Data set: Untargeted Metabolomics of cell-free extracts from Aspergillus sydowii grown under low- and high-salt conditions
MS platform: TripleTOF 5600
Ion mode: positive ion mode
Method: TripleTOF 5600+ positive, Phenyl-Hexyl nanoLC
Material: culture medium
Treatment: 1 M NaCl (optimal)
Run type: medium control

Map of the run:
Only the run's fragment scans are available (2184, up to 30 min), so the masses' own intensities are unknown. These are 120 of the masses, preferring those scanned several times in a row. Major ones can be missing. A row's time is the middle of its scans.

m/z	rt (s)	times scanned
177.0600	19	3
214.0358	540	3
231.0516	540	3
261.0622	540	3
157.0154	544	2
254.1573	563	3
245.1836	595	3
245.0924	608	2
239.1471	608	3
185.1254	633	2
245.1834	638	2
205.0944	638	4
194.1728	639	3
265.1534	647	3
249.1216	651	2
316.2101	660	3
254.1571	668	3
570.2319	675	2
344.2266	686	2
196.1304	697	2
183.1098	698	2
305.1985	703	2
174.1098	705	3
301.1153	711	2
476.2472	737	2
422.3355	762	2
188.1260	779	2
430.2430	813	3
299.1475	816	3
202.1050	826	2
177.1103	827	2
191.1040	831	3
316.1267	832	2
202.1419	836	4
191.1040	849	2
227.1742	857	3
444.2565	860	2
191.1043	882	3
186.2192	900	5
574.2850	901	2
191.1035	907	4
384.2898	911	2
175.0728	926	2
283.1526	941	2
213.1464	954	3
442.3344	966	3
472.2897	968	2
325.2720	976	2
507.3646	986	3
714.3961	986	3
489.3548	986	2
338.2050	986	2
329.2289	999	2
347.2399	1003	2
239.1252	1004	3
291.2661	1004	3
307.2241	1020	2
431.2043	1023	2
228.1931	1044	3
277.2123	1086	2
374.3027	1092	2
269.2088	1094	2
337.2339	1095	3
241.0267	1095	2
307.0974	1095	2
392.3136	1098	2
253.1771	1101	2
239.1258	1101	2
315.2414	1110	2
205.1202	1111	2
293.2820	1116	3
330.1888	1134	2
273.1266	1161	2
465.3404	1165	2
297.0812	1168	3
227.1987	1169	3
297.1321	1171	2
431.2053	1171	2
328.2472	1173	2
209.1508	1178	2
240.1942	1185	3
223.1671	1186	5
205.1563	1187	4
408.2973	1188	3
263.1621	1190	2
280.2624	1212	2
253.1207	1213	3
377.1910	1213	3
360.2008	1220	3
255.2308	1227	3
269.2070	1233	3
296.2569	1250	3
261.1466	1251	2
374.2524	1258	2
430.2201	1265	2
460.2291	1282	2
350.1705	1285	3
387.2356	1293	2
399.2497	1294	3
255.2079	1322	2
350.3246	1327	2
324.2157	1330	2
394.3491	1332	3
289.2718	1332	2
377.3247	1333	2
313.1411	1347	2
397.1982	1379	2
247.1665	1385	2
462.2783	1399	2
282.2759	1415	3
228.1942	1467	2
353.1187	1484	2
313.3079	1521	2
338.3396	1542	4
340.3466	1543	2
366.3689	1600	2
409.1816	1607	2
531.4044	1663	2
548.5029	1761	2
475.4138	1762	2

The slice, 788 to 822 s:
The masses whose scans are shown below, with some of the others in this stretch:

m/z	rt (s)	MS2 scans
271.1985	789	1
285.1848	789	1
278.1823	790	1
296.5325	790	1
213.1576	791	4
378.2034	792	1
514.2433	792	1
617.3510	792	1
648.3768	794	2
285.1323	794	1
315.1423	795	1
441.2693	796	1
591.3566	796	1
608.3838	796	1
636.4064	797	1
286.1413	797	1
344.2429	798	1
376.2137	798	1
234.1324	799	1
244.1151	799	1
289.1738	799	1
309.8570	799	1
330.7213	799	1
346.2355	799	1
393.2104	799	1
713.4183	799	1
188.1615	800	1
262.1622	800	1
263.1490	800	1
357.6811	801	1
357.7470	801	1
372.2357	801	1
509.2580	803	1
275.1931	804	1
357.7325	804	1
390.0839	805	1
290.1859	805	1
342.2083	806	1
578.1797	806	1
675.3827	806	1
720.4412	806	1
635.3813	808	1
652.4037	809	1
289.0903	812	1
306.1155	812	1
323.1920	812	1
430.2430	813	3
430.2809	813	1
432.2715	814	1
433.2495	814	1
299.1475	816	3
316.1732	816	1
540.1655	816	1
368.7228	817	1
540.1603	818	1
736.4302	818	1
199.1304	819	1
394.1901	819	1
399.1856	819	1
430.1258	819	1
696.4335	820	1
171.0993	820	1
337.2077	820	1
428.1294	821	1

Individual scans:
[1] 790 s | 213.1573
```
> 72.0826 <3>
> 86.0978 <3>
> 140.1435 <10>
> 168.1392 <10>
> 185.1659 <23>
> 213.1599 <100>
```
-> Ion C11H21N2O2+, likely [M+H]+ of C11H20N2O2; structure open. Class: Carboxylic acids and derivatives.
Assigned peaks: m/z 72.0826 C4H10N+ (loss of C7H11NO2) | m/z 86.0978 C5H12N+ (loss of C6H9NO2) | m/z 140.1435 C9H18N+ (loss of C2H3NO2) | m/z 168.1392 C10H18NO+ (loss of CH3NO) | m/z 185.1659 C10H21N2O+ (loss of CO) | m/z 213.1599 C11H21N2O2+ precursor

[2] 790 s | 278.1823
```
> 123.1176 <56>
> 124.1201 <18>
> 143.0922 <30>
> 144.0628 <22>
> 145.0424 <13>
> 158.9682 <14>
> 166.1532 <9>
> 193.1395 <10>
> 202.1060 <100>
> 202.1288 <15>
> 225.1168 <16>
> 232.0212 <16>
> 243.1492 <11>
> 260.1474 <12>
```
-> Mass differences fit H2O + NH3 to 243.1492. By mass alone: 123.1176 C9H15+. Formula: undetermined. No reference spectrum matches.

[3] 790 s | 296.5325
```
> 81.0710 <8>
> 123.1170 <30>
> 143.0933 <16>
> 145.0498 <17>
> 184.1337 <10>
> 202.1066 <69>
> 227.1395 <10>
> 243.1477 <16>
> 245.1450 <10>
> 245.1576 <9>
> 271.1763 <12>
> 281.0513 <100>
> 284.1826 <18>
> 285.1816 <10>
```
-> By mass alone: 81.0710 C6H9+. Formula: undetermined. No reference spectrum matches.

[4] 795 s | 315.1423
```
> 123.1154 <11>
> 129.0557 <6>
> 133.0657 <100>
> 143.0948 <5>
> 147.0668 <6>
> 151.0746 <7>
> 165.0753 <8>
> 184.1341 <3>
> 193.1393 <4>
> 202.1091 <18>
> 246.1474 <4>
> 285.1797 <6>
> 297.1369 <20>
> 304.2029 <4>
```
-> Ion C15H23O7+, likely [M+H]+ of C15H22O7; structure open. Class: Benzene and substituted derivatives.
Structure candidates for C15H22O7 [M+H]+, most likely first: [(2S,3R,4R,5R)-2,3,4,5,6-pentahydroxyhexyl] 4-ethylbenzoate, CCc1ccc(C(=O)OCC(O)C(O)C(O)C(O)CO)cc1: 0.29 | not listed: 0.71
Assigned peaks: m/z 129.0557 C6H9O3+ (loss of C9H14O4) | m/z 133.0657 C9H9O+ (loss of C6H14O6) | m/z 147.0668 C6H11O4+ (loss of C9H12O3) | m/z 151.0746 C9H11O2+ (loss of C6H12O5) | m/z 165.0753 C6H13O5+ (loss of C9H10O2) | m/z 297.1369 C15H21O6+ (loss of H2O)

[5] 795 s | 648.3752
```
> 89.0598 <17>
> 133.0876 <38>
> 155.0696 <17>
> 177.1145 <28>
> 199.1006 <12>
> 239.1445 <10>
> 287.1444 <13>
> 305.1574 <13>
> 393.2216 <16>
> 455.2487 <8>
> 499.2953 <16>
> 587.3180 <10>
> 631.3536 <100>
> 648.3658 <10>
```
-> Ion C28H58NO15+, likely [M+NH4]+ of C28H54O15; structure open.
Structure candidates for C28H54O15 [M+NH4]+, most likely first: OCCOCCOCCOCCOCCOCCOC1COC2C(OCCOCCOCCOCCOCCO)COC12 (in silico): 0.08 | O=C(O)CCCCC(=O)OCCOCCOCCOCCOCCOCCOCCOCCOCCOCCOCCO: 0.05 | not listed: 0.87
Assigned peaks: m/z 89.0598 C4H9O2+ | m/z 133.0876 C6H13O3+ | m/z 155.0696 C8H11O3+ | m/z 177.1145 C8H17O4+ | m/z 239.1445 C17H19O+ | m/z 287.1444 C21H19O+ | m/z 455.2487 C20H39O11+ (loss of C8H19NO4) | m/z 499.2953 C26H43O9+ | m/z 631.3536 C28H55O15+ (loss of NH3)

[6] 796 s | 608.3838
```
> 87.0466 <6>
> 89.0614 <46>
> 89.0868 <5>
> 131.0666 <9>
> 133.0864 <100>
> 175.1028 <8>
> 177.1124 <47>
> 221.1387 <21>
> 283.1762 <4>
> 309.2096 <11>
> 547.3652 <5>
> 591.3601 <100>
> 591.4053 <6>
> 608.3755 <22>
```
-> [M+NH4]+ of C26H54O14, probably HO-PEG13-OH, OCCOCCOCCOCCOCCOCCOCCOCCOCCOCCOCCOCCOCCO. Class: Organooxygen compounds.
Structure candidates for C26H54O14 [M+NH4]+, most likely first: HO-PEG13-OH, OCCOCCOCCOCCOCCOCCOCCOCCOCCOCCOCCOCCOCCO: 0.84 | not listed: 0.16
Assigned peaks: m/z 89.0614 C4H9O2+ | m/z 133.0864 C6H13O3+ | m/z 177.1124 C8H17O4+ | m/z 221.1387 C10H21O5+ | m/z 591.3601 C26H55O14+ (loss of NH3)

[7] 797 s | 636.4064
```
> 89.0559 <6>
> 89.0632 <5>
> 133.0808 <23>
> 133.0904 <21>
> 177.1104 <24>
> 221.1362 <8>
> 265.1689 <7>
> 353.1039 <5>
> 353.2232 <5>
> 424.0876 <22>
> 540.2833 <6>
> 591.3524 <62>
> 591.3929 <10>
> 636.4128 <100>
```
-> Ion formula probably C28H62NO14+. A better scan would help confirm this.

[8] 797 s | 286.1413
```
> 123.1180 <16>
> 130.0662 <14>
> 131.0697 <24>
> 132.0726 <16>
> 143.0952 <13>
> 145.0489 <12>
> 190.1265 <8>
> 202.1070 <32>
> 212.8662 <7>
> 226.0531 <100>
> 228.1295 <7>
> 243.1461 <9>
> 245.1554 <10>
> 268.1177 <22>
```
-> By mass alone: 130.0662 C9H8N+, 123.1180 C9H15+. Formula: undetermined. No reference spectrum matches.

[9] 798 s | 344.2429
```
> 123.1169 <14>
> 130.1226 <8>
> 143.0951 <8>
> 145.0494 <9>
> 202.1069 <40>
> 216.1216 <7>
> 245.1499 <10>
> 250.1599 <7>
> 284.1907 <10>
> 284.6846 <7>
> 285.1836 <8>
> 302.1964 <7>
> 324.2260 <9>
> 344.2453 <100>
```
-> Ion formula probably C18H34NO5+. This spectrum alone may not be enough to confirm it.
Assigned peaks: m/z 123.1169 C9H15+ | m/z 130.1226 C7H16NO+ | m/z 145.0494 C6H9O4+ (loss of C12H25NO) | m/z 202.1069 C9H16NO4+ (loss of C9H18O) | m/z 216.1216 C10H18NO4+ (loss of C8H16O) | m/z 302.1964 C15H28NO5+ (loss of C3H6) | m/z 344.2453 C18H34NO5+ precursor

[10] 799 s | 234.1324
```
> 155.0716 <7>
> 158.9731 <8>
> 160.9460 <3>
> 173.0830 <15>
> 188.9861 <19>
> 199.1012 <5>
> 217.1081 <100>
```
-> Mass differences fit NH3 to 217.1081. Candidate ion formulas, none certain: C10H20NO5+, score 0.75. Top candidate: [M+H]+ of C10H19NO5. Assuming C10H20NO5+: assigned product ions: 217.1081 C10H17O5+, 173.0830 C8H13O4+, 155.0716 C8H11O3+. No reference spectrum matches.

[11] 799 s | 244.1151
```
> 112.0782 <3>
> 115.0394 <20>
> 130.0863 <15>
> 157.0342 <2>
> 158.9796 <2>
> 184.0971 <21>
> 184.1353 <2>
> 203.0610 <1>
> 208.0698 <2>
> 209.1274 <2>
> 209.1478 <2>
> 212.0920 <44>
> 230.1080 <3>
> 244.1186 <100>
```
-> Ion C11H18NO5+, likely [M+H]+ of C11H17NO5; structure open.
Assigned peaks: m/z 115.0394 C5H7O3+ (loss of C6H11NO2) | m/z 130.0863 C6H12NO2+ (loss of C5H6O3) | m/z 184.0971 C9H14NO3+ (loss of C2H4O2) | m/z 212.0920 C10H14NO4+ (loss of CH4O) | m/z 244.1186 C11H18NO5+ precursor

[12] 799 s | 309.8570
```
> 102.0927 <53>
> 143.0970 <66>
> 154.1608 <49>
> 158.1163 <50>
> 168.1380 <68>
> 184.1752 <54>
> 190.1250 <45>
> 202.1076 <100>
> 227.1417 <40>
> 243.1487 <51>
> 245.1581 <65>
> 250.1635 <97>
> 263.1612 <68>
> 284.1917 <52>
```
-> Formula: undetermined. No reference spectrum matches.

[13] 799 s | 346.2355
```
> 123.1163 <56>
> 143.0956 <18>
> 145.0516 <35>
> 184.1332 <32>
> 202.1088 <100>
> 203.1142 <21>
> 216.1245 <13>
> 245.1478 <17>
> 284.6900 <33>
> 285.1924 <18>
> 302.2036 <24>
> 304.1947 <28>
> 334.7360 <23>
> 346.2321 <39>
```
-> Formula: undetermined. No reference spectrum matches.

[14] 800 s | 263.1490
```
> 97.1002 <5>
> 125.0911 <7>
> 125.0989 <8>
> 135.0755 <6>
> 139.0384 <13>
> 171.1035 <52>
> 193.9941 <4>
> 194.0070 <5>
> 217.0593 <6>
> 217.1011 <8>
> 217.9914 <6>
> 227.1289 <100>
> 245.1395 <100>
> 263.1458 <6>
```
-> Ion C12H23O6+, likely [M+H]+ of C12H22O6; structure open. Class: Hydroxy acids and derivatives.
Assigned peaks: m/z 97.1002 C7H13+ (loss of C5H10O6) | m/z 139.0384 C7H7O3+ | m/z 171.1035 C9H15O3+ (loss of C3H8O3) | m/z 227.1289 C12H19O4+ (loss of 2 H2O) | m/z 245.1395 C12H21O5+ (loss of H2O)

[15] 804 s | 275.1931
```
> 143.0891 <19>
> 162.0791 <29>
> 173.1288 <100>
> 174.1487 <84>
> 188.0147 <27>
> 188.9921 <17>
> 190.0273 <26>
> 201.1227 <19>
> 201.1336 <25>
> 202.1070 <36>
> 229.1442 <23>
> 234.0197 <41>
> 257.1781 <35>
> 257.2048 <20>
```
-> Ion formula C13H27N2O4+; adduct and structure open. A better scan would help confirm this.

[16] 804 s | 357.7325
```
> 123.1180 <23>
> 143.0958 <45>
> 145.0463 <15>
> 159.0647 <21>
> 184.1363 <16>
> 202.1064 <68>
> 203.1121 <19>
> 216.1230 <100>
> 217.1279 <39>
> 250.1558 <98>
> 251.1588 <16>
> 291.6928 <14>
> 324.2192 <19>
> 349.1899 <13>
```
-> By mass alone: 123.1180 C9H15+. Formula: undetermined. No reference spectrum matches.

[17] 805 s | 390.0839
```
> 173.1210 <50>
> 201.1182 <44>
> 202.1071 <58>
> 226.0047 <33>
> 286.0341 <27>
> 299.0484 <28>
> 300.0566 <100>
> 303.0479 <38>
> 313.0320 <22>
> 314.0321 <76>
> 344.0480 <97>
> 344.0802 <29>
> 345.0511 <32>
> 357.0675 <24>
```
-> Mass differences fit CH2O2 to 344.0802, C2H6O to 344.0480. Candidate ion formulas, none certain: C15H20NO9S+, score 0.51. Top candidate: [M+H]+ of C15H19NO9S. Assuming C15H20NO9S+: assigned ions: 344.0802 C14H18NO7S+, 344.0480 C13H14NO8S+, 314.0321 C12H12NO7S+, 303.0479 C15H11O7+, 300.0566 C12H14NO6S+, 286.0341 C14H8NO6+, 226.0047 C5H8NO7S+, 202.1071 C9H16NO4+. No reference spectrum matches.

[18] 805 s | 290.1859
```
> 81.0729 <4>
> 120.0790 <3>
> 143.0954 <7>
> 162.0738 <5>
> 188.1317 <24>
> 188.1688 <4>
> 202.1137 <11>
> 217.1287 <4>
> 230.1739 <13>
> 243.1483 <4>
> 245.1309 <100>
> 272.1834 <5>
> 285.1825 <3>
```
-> Mass differences fit C2H7N to 245.1309. Candidate ion formulas, none certain: C14H29NO3P+, score 0.42; C16H24N3O2+, score 0.09. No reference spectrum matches.

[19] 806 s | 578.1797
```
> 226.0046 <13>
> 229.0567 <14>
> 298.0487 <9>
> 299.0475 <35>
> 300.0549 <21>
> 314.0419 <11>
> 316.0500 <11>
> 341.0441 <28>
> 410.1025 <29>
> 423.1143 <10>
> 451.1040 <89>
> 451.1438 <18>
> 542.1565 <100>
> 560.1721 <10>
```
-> Mass differences fit H2O to 560.1721. Candidate ion formulas, none certain: C27H33NO11P+, score 0.60; C34H28NO8+, score 0.34. Top candidate: [M+H]+ of C27H32NO11P. Assuming C27H33NO11P+: assigned product ions: 560.1721 C27H31NO10P+, 542.1565 C27H29NO9P+, 451.1438 C25H23O8+, 341.0441 C14H14O8P+, 314.0419 C12H13NO7P+. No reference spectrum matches.

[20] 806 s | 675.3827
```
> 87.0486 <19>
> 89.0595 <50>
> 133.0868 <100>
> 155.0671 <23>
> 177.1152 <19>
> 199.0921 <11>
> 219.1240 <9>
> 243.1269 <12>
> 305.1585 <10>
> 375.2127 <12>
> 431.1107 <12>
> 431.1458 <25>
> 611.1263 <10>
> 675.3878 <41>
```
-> By mass alone: 89.0595 C4H9O2+. Formula: undetermined. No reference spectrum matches.

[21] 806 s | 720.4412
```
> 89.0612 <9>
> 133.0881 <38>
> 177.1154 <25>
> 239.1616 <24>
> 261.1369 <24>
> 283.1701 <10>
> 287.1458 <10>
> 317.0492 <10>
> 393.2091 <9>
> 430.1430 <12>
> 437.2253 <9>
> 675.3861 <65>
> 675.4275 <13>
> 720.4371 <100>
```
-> Mass differences fit CH3NO to 675.4275, C2H7N to 675.3861. By mass alone: 89.0612 C4H9O2+. Formula: undetermined. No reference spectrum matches.

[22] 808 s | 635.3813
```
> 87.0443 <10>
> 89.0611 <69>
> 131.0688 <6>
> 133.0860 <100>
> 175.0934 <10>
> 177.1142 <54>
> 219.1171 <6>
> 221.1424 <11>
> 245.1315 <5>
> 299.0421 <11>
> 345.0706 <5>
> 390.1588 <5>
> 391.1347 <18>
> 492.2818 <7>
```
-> Tentatively HO-PEG14-OH, OCCOCCOCCOCCOCCOCCOCCOCCOCCOCCOCCOCCOCCOCCO (C28H58O15, [M+H]+). Class: Organooxygen compounds.
Structure candidates for C28H58O15 [M+H]+, most likely first: HO-PEG14-OH, OCCOCCOCCOCCOCCOCCOCCOCCOCCOCCOCCOCCOCCOCCO: 0.64 | not listed: 0.36
Assigned peaks: m/z 87.0443 C4H7O2+ | m/z 89.0611 C4H9O2+ | m/z 133.0860 C6H13O3+ | m/z 177.1142 C8H17O4+ | m/z 219.1171 C17H15+ | m/z 245.1315 C19H17+

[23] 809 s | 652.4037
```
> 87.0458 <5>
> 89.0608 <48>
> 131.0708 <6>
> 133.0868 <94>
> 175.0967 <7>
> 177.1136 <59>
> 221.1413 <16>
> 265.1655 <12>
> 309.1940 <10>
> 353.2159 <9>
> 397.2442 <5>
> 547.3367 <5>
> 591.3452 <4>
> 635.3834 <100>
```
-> Comes out with scan 22, and the two masses fit one molecule, C28H58O15, as [M+H]+ there and [M+NH4]+ here. [M+NH4]+ of C28H58O15, probably HO-PEG14-OH, OCCOCCOCCOCCOCCOCCOCCOCCOCCOCCOCCOCCOCCOCCO. Class: Organooxygen compounds.
Structure candidates for C28H58O15 [M+NH4]+, most likely first: HO-PEG14-OH, OCCOCCOCCOCCOCCOCCOCCOCCOCCOCCOCCOCCOCCOCCO: 0.84 | not listed: 0.16
Assigned peaks: m/z 87.0458 C4H7O2+ | m/z 89.0608 C4H9O2+ | m/z 131.0708 C6H11O3+ | m/z 133.0868 C6H13O3+ | m/z 175.0967 C8H15O4+ | m/z 177.1136 C8H17O4+ | m/z 265.1655 C12H25O6+ | m/z 309.1940 C14H29O7+ | m/z 547.3367 C24H51O13+ (loss of C4H11NO2) | m/z 635.3834 C28H59O15+ (loss of NH3)

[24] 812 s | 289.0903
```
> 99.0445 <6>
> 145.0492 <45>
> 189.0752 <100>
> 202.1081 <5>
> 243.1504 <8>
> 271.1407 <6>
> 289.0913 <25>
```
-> Ion formula probably C12H17O8+. Class: Carboxylic acids and derivatives.
Structure candidates, most likely first: 1,4,9,12-tetraoxacyclohexadecane-5,8,13,16-tetrone, O=C1CCC(=O)OCCOC(=O)CCC(=O)OCCO1 as [M+H]+: 0.36 | O=C(O)CCC(=O)OCCOCCOC(=O)CCC(=O)O as [M+H-H2O]+: 0.03 | CC1OC(=O)C(C)OC(=O)C(C)OC(=O)C(C)OC1=O as [M+H]+ (in silico): 0.03 | not listed: 0.58
Assigned peaks: m/z 99.0445 C5H7O2+ (loss of C7H10O6) | m/z 145.0492 C6H9O4+ (loss of C6H8O4) | m/z 189.0752 C8H13O5+ (loss of C4H4O3) | m/z 289.0913 C12H17O8+ precursor

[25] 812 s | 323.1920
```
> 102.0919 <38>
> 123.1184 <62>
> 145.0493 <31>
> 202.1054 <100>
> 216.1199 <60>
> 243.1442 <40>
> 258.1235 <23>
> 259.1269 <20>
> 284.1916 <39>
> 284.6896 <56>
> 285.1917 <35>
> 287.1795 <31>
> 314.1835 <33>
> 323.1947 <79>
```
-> By mass alone: 123.1184 C9H15+. Formula: undetermined. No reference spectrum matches.

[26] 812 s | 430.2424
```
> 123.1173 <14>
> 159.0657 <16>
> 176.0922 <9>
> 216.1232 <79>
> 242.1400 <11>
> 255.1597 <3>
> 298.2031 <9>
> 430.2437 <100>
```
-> [M+H]+ of C21H35NO8, probably COC(=O)CCC(=O)OCCN1C(C)(C)CC(OC(=O)CCC(=O)OC)CC1(C)C. Class: Carboxylic acids and derivatives.
Structure candidates for C21H35NO8 [M+H]+, most likely first: COC(=O)CCC(=O)OCCN1C(C)(C)CC(OC(=O)CCC(=O)OC)CC1(C)C: 0.77 | not listed: 0.23
Assigned peaks: m/z 123.1173 C9H15+ | m/z 159.0657 C7H11O4+ | m/z 176.0922 C7H14NO4+ | m/z 216.1232 C10H18NO4+ | m/z 242.1400 C12H20NO4+ (loss of C9H16O4) | m/z 298.2031 C16H28NO4+ (loss of C5H8O4) | m/z 430.2437 C21H36NO8+ precursor

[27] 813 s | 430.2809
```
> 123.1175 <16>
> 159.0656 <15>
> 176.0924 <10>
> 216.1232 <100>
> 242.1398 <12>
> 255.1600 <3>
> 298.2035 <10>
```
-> By mass alone: 123.1175 C9H15+. Candidate ion formulas, none certain: C22H40NO7+, score 0.13. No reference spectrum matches.

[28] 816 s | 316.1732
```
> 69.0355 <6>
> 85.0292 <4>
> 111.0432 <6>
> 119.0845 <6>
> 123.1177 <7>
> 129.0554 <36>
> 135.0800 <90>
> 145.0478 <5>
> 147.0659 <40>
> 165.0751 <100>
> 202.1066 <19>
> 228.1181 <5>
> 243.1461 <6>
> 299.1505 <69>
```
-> Ion C15H26NO6+, likely [M+NH4]+ of C15H22O6; structure open.
Structure candidates for C15H22O6 [M+NH4]+, most likely first: Cc1ccc(C2OC(CO)C(O)C(C(O)CO)O2)cc1C: 0.18 | Cc1ccc(C2OCC(O)C(C(O)C(O)CO)O2)c(C)c1: 0.05 | not listed: 0.77
Assigned peaks: m/z 111.0432 C6H7O2+ | m/z 119.0845 C9H11+ (loss of C6H15NO6) | m/z 123.1177 C9H15+ (loss of C6H11NO6) | m/z 129.0554 C6H9O3+ (loss of C9H17NO3) | m/z 135.0800 C9H11O+ (loss of C6H15NO5) | m/z 147.0659 C6H11O4+ (loss of C9H15NO2) | m/z 165.0751 C6H13O5+ (loss of C9H13NO) | m/z 202.1066 C9H16NO4+ (loss of C6H10O2) | m/z 299.1505 C15H23O6+ (loss of NH3)

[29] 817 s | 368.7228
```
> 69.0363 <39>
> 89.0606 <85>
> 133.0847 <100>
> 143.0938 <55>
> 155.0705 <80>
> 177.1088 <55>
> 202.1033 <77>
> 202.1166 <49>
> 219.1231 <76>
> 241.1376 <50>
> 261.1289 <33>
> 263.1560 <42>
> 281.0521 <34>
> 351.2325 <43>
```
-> By mass alone: 89.0606 C4H9O2+. Formula: undetermined. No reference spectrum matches.

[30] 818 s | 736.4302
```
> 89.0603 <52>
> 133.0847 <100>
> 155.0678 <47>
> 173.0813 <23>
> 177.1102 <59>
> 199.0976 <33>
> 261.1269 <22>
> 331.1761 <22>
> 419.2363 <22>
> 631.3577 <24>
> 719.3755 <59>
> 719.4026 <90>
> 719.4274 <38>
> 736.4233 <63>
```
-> By mass alone: 89.0603 C4H9O2+. Formula: undetermined. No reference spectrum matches.

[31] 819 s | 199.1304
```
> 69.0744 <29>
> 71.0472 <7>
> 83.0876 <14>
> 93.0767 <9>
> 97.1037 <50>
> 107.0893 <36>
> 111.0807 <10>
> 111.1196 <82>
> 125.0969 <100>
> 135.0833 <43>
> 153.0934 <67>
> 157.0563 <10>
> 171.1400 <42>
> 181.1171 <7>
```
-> Ion formula probably C11H19O3+. This ion alone may not settle the call.

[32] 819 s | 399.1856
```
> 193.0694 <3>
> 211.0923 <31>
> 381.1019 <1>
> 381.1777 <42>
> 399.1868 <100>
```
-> Mass differences fit H2O to 381.1777. Candidate ion formulas, none certain: C17H27N4O7+, score 0.36. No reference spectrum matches.

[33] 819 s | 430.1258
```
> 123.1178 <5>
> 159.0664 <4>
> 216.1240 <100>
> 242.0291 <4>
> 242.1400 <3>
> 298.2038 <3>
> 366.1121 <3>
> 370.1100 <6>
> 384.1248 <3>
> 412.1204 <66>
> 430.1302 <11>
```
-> Mass differences fit H2O to 412.1204. Candidate ion formulas, none certain: C17H24N3O8S+, score 0.12. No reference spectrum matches.

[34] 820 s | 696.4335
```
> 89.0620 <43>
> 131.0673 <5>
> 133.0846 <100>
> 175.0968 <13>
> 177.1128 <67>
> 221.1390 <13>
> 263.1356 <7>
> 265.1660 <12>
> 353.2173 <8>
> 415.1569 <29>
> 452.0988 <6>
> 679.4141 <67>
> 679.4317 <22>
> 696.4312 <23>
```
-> [M+NH4]+ of C30H62O16, probably HO-PEG15-OH, OCCOCCOCCOCCOCCOCCOCCOCCOCCOCCOCCOCCOCCOCCOCCO.

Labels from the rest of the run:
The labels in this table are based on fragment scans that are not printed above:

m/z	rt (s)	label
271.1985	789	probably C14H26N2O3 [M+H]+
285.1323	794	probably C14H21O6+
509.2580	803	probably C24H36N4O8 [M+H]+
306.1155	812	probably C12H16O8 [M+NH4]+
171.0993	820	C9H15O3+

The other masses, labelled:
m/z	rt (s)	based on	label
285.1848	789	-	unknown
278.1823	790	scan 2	unknown
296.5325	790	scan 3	unknown
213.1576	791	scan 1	probably C11H20N2O2 [M+H]+
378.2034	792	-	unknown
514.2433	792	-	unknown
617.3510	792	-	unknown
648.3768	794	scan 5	probably C28H54O15 [M+NH4]+
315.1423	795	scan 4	probably C15H22O7 [M+H]+
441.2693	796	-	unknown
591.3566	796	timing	probably [M+H]+ of the molecule that gives 608.3838 (likely HO-PEG13-OH), usually a lab contaminant
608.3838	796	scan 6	likely HO-PEG13-OH, C26H54O14 [M+NH4]+, usually a lab contaminant
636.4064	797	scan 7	tentatively C28H62NO14+
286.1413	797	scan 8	unknown
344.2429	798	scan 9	tentatively C18H34NO5+
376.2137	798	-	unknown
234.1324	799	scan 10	unknown
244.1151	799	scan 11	probably C11H17NO5 [M+H]+
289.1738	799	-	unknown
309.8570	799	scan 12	unknown
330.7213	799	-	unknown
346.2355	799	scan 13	unknown
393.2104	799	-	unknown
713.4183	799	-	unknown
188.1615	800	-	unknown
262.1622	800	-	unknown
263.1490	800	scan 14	probably C12H22O6 [M+H]+
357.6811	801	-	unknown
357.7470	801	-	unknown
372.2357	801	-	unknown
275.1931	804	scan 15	probably C13H27N2O4+
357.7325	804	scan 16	unknown
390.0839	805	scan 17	unknown
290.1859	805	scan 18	unknown
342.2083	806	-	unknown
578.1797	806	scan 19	unknown
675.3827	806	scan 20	unknown
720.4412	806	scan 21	unknown
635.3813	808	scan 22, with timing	probably [M+H]+ of the molecule that gives 652.4037 (likely HO-PEG14-OH), usually a lab contaminant
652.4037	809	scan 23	likely HO-PEG14-OH, C28H58O15 [M+NH4]+, usually a lab contaminant
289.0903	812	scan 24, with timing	probably [M+H]+ of the molecule that gives 306.1155 (C12H16O8)
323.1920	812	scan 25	unknown
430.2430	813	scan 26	likely COC(=O)CCC(=O)OCCN1C(C)(C)CC(OC(=O)CCC(=O)OC)CC1(C)C, C21H35NO8 [M+H]+, usually a lab contaminant
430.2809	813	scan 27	unknown
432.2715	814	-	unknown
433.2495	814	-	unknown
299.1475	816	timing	probably [M+H]+ of the molecule that gives 316.1732 (C15H22O6)
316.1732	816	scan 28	probably C15H22O6 [M+NH4]+
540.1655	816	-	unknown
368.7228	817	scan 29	unknown
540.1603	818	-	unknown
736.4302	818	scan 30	unknown
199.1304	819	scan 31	tentatively C11H19O3+
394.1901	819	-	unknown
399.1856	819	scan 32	unknown
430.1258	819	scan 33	unknown
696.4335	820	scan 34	likely HO-PEG15-OH, C30H62O16 [M+NH4]+, usually a lab contaminant
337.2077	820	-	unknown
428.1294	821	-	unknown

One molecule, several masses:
- At 796 s, 2 masses probably come from one molecule, likely HO-PEG13-OH (C26H54O14), usually a lab contaminant: 608.3838 [M+NH4]+ and 591.3566 [M+H]+.
- At 809 s, 2 masses probably come from one molecule, likely HO-PEG14-OH (C28H58O15), usually a lab contaminant: 652.4037 [M+NH4]+ and 635.3813 [M+H]+.
- At 812 s, 2 masses probably come from one molecule, C12H16O8: 306.1155 [M+NH4]+ and 289.0903 [M+H]+.
- At 816 s, 2 masses probably come from one molecule, C15H22O6: 316.1732 [M+NH4]+ and 299.1475 [M+H]+.